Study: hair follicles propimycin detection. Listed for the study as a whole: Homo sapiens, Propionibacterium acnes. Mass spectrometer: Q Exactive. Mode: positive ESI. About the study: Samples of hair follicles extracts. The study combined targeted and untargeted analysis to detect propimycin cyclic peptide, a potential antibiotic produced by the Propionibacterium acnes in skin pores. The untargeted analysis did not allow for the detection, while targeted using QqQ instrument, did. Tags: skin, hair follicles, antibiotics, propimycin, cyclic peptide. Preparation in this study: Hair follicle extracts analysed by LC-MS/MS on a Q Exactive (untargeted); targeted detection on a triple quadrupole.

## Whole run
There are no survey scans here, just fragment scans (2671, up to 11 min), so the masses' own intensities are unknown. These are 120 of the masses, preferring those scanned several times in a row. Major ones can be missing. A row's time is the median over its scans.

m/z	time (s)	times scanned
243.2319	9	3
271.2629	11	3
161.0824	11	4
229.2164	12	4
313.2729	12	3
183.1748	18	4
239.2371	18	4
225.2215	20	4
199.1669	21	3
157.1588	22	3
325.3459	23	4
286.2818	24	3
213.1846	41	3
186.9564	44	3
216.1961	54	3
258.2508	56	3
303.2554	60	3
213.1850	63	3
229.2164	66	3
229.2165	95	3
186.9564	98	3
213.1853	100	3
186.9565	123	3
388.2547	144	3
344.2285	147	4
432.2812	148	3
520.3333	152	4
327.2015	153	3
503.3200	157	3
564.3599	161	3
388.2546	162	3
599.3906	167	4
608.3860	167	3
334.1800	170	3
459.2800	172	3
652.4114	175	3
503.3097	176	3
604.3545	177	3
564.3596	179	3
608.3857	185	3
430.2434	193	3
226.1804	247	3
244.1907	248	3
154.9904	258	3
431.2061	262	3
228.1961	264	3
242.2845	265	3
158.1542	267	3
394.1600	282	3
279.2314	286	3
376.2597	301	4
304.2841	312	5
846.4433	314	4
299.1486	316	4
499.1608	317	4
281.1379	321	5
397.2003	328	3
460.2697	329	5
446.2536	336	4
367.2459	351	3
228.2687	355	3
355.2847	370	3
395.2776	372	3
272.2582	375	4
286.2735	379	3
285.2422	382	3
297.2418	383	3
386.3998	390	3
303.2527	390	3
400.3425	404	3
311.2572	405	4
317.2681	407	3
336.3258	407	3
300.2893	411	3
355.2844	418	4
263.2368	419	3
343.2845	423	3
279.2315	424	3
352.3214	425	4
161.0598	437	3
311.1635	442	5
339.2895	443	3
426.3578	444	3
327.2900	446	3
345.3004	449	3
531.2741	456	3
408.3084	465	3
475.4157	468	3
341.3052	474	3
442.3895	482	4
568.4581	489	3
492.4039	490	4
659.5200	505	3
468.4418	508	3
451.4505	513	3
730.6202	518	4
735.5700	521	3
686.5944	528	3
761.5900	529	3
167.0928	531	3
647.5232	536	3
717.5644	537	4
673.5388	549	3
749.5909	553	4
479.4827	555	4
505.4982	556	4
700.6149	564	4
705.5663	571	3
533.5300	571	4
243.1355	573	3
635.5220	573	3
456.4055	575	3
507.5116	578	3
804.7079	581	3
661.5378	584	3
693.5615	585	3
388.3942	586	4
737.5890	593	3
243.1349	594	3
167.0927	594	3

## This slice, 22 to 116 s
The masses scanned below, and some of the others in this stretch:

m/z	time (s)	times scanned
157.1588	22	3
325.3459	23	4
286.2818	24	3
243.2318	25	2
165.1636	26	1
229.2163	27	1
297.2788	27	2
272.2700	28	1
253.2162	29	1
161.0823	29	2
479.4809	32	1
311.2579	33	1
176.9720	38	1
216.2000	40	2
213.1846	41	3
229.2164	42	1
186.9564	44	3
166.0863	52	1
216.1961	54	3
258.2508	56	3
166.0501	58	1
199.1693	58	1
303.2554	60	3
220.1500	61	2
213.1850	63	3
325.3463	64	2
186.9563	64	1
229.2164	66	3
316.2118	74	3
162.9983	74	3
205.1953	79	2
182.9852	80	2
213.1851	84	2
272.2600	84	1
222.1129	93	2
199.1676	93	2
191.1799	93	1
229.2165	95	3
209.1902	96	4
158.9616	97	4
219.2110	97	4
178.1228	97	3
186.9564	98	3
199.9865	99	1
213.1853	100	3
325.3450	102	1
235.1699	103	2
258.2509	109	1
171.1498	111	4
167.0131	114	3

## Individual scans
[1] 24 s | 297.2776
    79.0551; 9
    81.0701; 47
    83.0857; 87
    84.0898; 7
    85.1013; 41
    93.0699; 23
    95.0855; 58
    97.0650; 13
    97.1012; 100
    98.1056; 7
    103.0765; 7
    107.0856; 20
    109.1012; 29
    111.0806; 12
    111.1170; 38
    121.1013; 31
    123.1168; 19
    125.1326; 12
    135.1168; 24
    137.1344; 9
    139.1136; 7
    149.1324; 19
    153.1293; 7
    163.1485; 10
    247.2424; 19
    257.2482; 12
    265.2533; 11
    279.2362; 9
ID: Tentatively the lipid FA 18:1 methyl ester (C19H36O2, [M+H]+). Estimated probability 0.61.

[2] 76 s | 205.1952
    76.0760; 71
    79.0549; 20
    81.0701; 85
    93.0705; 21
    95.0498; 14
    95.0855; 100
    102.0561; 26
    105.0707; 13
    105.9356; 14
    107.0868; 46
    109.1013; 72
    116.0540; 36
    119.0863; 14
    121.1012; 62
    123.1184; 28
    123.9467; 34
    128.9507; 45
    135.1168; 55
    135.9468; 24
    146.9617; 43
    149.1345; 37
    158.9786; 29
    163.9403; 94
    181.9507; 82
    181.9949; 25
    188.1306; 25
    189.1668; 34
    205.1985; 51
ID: Small ions: 109.1013 C8H13+, 95.0855 C7H11+, 93.0705 C7H9+, 81.0701 C6H9+, 79.0549 C6H7+. No confident formula. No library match.

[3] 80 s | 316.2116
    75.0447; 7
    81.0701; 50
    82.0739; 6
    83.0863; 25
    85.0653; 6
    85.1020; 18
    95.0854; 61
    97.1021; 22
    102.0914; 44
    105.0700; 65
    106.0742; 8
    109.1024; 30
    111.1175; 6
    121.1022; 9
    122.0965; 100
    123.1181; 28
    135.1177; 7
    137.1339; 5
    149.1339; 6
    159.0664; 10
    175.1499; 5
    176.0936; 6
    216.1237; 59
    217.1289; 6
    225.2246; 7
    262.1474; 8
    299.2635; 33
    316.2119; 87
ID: Best ion formula, uncertain: C16H30NO5+. This scan alone may not settle the call. Estimated probability 0.74.
Ranked candidates for C16H29NO5 [M+H]+:
  COC(=O)CCC(=O)OCCN1C(C)(C)CC(O)CC1(C)C, p=26%
  something else, p=74%

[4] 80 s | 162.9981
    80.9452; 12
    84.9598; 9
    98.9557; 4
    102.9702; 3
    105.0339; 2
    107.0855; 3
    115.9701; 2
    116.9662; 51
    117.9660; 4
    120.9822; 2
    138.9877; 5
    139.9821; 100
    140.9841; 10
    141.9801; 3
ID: Likely inorganic or metal-containing ion. Estimated probability 0.80.

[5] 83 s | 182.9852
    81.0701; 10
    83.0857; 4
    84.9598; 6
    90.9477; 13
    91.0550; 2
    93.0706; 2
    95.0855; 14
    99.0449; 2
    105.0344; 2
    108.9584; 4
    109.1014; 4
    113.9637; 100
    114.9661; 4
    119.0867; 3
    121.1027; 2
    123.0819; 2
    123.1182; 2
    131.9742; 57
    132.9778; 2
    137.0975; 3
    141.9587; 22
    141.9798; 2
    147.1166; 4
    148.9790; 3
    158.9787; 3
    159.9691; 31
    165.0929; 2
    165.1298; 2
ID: Likely inorganic or metal-containing ion. Estimated probability 0.80.

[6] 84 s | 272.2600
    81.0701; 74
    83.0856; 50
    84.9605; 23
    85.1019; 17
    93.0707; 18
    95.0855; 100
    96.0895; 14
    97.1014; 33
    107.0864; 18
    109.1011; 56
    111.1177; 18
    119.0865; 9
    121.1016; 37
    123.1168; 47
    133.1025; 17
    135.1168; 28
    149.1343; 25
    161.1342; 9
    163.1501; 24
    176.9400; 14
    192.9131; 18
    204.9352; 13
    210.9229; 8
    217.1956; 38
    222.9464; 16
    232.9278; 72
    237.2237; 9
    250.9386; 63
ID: Best ion formula, uncertain: C16H34NO2+. Another ion of the same compound would help confirm this. Estimated probability 0.50.

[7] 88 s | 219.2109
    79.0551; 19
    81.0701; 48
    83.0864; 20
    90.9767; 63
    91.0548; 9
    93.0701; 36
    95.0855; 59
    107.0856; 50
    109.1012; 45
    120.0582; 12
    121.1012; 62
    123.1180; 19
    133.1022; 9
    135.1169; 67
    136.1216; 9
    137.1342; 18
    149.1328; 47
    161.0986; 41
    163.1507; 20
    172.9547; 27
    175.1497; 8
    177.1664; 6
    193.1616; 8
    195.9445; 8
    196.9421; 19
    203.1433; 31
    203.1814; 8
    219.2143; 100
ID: Small ions: 149.1328 C11H17+, 109.1012 C8H13+, 107.0856 C8H11+, 95.0855 C7H11+, 81.0701 C6H9+. No confident formula. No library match.

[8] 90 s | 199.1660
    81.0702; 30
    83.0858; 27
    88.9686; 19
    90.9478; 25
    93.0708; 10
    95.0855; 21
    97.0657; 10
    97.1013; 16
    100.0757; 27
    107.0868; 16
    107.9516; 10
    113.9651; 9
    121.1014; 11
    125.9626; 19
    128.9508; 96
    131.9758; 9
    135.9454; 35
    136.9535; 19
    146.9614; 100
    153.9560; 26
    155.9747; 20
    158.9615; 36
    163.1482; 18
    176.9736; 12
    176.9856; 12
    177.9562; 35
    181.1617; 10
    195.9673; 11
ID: No confident formula. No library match.

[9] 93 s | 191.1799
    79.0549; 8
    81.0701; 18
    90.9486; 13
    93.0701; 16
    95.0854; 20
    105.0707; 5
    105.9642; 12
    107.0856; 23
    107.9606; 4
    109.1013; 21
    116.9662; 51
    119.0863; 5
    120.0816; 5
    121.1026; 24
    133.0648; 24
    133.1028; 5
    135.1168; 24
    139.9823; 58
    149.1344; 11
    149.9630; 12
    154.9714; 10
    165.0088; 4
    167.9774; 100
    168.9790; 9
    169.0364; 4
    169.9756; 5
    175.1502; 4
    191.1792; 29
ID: Composition C14H23+; not identified further. Another ion of the same compound would help confirm this. Some main peaks are unassigned, so the spectrum may be mixed.

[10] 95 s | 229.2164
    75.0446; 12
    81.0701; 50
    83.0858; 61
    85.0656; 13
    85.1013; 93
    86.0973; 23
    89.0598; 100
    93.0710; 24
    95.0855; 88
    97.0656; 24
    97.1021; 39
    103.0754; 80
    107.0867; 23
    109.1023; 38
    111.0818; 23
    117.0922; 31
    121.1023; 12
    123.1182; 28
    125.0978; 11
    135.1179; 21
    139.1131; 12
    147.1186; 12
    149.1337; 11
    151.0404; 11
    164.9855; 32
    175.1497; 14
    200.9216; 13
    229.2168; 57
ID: Small ions: 97.1021 C7H13+, 89.0598 C4H9O2+, 85.1013 C6H13+, 85.0656 C5H9O+, 83.0858 C6H11+. No confident formula. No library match.

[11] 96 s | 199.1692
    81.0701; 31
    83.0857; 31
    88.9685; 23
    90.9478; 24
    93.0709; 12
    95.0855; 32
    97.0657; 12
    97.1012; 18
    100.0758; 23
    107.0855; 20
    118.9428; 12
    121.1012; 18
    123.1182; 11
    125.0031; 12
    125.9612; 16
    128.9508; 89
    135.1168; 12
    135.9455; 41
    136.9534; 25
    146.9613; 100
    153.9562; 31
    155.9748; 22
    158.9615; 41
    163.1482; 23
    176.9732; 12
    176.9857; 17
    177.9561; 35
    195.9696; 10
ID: Losses from the precursor: 2 H2O to 163.1482. Best ion formula, uncertain: C12H23O2+. Some main peaks are unassigned, so the spectrum may be mixed.

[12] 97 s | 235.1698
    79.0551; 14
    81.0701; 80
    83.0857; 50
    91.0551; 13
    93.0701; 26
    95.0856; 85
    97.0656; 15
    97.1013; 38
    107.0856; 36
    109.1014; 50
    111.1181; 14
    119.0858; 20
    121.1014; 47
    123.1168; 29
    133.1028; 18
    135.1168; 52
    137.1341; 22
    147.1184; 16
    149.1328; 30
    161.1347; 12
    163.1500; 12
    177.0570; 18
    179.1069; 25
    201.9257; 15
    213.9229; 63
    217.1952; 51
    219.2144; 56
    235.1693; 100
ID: Losses from the precursor: C4H8 to 179.1069. Ion C15H23O2+, likely [M+H]+ of C15H22O2; structure open. Estimated probability 0.82.

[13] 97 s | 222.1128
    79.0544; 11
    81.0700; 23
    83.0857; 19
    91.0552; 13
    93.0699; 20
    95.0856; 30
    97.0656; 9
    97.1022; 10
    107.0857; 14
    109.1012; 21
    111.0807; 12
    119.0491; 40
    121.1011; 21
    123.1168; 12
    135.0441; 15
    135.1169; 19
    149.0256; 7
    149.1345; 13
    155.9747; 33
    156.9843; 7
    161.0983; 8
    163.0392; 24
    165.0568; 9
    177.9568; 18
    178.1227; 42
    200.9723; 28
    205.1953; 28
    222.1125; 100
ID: Losses from the precursor: CO2 to 178.1227, C3H9N to 163.0392, C5H7NO3 to 93.0699. Best ion formula, uncertain: C12H16NO3+. Estimated probability 0.79.

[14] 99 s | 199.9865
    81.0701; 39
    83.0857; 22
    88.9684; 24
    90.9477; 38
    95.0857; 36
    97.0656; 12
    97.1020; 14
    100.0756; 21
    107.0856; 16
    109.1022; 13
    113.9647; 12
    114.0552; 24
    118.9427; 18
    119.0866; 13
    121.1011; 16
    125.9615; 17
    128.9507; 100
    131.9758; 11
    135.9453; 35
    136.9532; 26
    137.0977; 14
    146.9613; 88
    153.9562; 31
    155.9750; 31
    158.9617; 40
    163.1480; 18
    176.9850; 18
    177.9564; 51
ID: Likely inorganic or metal-containing ion. Estimated probability 0.80.

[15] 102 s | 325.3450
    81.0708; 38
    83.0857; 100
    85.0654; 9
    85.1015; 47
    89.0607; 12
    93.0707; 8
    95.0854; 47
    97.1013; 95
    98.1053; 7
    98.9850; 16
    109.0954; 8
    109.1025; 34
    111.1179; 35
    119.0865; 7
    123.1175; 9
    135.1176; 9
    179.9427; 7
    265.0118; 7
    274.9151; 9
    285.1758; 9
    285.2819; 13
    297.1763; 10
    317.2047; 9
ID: Tentatively the lipid FOH 22:1 (C22H44O, [M+H]+). Estimated probability 0.52.

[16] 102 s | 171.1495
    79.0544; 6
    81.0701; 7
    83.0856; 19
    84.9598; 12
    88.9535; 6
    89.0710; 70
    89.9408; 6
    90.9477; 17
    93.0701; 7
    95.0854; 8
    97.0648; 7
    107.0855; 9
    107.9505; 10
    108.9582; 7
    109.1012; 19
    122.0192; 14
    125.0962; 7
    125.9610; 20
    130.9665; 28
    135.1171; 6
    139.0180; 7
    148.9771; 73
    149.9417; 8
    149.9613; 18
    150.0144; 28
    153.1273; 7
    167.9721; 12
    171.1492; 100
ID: Best ion formula, uncertain: C9H19N2O+. Some main peaks are unassigned, so the spectrum may be mixed.

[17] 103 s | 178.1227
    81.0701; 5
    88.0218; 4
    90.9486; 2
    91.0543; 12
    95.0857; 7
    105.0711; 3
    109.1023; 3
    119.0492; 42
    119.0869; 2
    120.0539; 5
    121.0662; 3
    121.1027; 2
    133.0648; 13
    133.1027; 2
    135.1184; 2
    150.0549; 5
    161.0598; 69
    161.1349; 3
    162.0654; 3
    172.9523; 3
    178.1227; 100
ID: Losses from the precursor: C2H7N to 133.0648, C3H9N to 119.0492. Composition C11H16NO+; not identified further. Estimated probability 1.00.

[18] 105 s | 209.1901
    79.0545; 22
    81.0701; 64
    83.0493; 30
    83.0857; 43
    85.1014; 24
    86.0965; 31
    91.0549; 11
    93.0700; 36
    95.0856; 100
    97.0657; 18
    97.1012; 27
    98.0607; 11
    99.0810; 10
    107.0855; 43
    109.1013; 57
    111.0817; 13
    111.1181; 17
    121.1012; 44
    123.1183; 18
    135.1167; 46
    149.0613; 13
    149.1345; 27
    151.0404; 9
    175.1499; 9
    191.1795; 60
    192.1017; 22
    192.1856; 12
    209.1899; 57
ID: Losses from the precursor: H2O to 191.1795. Small ions: 109.1013 C8H13+, 107.0855 C8H11+, 95.0856 C7H11+, 83.0857 C6H11+, 81.0701 C6H9+. No confident formula. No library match.

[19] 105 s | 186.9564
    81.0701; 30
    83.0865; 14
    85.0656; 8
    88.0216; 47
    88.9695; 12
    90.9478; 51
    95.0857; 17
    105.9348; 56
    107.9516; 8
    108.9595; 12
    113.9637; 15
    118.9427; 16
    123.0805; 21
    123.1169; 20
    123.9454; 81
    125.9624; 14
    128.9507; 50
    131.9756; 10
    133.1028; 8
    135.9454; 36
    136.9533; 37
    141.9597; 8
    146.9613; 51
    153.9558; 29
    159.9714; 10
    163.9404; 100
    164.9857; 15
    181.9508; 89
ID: Likely inorganic or metal-containing ion. Estimated probability 0.80.

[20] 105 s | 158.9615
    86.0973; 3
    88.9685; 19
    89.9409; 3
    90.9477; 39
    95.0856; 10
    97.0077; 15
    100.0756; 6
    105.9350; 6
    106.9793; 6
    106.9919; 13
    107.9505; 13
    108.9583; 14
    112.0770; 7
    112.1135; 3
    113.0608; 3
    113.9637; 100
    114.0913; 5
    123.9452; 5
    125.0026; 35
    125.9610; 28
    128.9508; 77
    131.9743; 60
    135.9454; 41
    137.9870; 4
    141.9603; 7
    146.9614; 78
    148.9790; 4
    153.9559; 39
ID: Likely salt cluster ion. Estimated probability 0.80.

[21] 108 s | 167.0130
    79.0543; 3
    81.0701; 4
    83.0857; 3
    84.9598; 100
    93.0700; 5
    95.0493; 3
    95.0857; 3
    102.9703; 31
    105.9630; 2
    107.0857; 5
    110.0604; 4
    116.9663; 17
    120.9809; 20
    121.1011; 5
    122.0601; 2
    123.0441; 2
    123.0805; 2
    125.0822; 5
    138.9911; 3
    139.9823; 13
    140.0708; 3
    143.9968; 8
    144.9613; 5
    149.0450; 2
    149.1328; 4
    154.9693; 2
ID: Likely inorganic or metal-containing ion. Estimated probability 0.80.

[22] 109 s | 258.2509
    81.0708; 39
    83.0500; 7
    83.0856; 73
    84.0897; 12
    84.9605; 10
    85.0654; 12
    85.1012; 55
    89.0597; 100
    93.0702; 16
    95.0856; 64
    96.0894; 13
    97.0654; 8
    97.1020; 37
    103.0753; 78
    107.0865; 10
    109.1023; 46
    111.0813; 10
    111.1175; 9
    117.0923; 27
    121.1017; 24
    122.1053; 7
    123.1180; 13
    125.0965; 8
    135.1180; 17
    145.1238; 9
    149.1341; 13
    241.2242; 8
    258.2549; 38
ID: No confident formula. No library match.

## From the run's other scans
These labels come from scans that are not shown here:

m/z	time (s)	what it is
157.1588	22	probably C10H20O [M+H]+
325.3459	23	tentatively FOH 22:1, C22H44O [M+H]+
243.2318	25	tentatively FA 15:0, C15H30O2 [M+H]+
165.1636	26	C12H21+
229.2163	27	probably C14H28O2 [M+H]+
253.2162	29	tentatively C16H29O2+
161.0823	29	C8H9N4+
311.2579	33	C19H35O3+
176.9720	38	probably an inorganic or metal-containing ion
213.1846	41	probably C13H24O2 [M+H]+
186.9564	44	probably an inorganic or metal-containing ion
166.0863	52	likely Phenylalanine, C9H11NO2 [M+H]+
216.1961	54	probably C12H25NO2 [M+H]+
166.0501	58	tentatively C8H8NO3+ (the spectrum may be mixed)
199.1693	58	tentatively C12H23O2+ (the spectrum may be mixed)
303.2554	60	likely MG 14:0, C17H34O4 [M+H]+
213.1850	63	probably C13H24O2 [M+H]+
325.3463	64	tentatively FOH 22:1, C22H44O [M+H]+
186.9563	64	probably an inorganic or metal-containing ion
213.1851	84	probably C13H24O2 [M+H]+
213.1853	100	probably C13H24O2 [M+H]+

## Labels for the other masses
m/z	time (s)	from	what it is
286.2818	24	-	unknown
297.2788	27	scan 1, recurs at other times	tentatively FA 18:1 methyl ester, C19H36O2 [M+H]+ (perhaps background, or a peak's tail)
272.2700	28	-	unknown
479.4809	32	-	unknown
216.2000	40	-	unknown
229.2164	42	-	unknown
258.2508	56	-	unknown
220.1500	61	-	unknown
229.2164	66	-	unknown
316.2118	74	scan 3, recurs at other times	tentatively C16H30NO5+ (perhaps background, or a peak's tail)
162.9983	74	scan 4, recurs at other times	probably an inorganic or metal-containing ion (perhaps background, or a peak's tail)
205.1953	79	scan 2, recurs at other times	unknown (perhaps background, or a peak's tail)
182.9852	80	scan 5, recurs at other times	probably an inorganic or metal-containing ion (perhaps background, or a peak's tail)
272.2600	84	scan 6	tentatively C16H34NO2+
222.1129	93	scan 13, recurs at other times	tentatively C12H16NO3+ (perhaps background, or a peak's tail)
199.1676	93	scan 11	tentatively C12H23O2+ (the spectrum may be mixed)
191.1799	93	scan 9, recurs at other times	probably C14H23+ (the spectrum may be mixed) (perhaps background, or a peak's tail)
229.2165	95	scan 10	unknown
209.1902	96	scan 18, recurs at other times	unknown (perhaps background, or a peak's tail)
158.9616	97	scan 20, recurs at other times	probably a salt cluster ion (perhaps background, or a peak's tail)
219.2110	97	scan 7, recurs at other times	unknown (perhaps background, or a peak's tail)
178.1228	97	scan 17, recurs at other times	C11H16NO+ (perhaps background, or a peak's tail)
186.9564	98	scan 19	probably an inorganic or metal-containing ion
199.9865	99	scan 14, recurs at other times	probably an inorganic or metal-containing ion (perhaps background, or a peak's tail)
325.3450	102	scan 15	tentatively FOH 22:1, C22H44O [M+H]+
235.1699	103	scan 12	probably C15H22O2 [M+H]+
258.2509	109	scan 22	unknown
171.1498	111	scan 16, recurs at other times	tentatively C9H19N2O+ (the spectrum may be mixed) (perhaps background, or a peak's tail)
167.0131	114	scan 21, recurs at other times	probably an inorganic or metal-containing ion (perhaps background, or a peak's tail)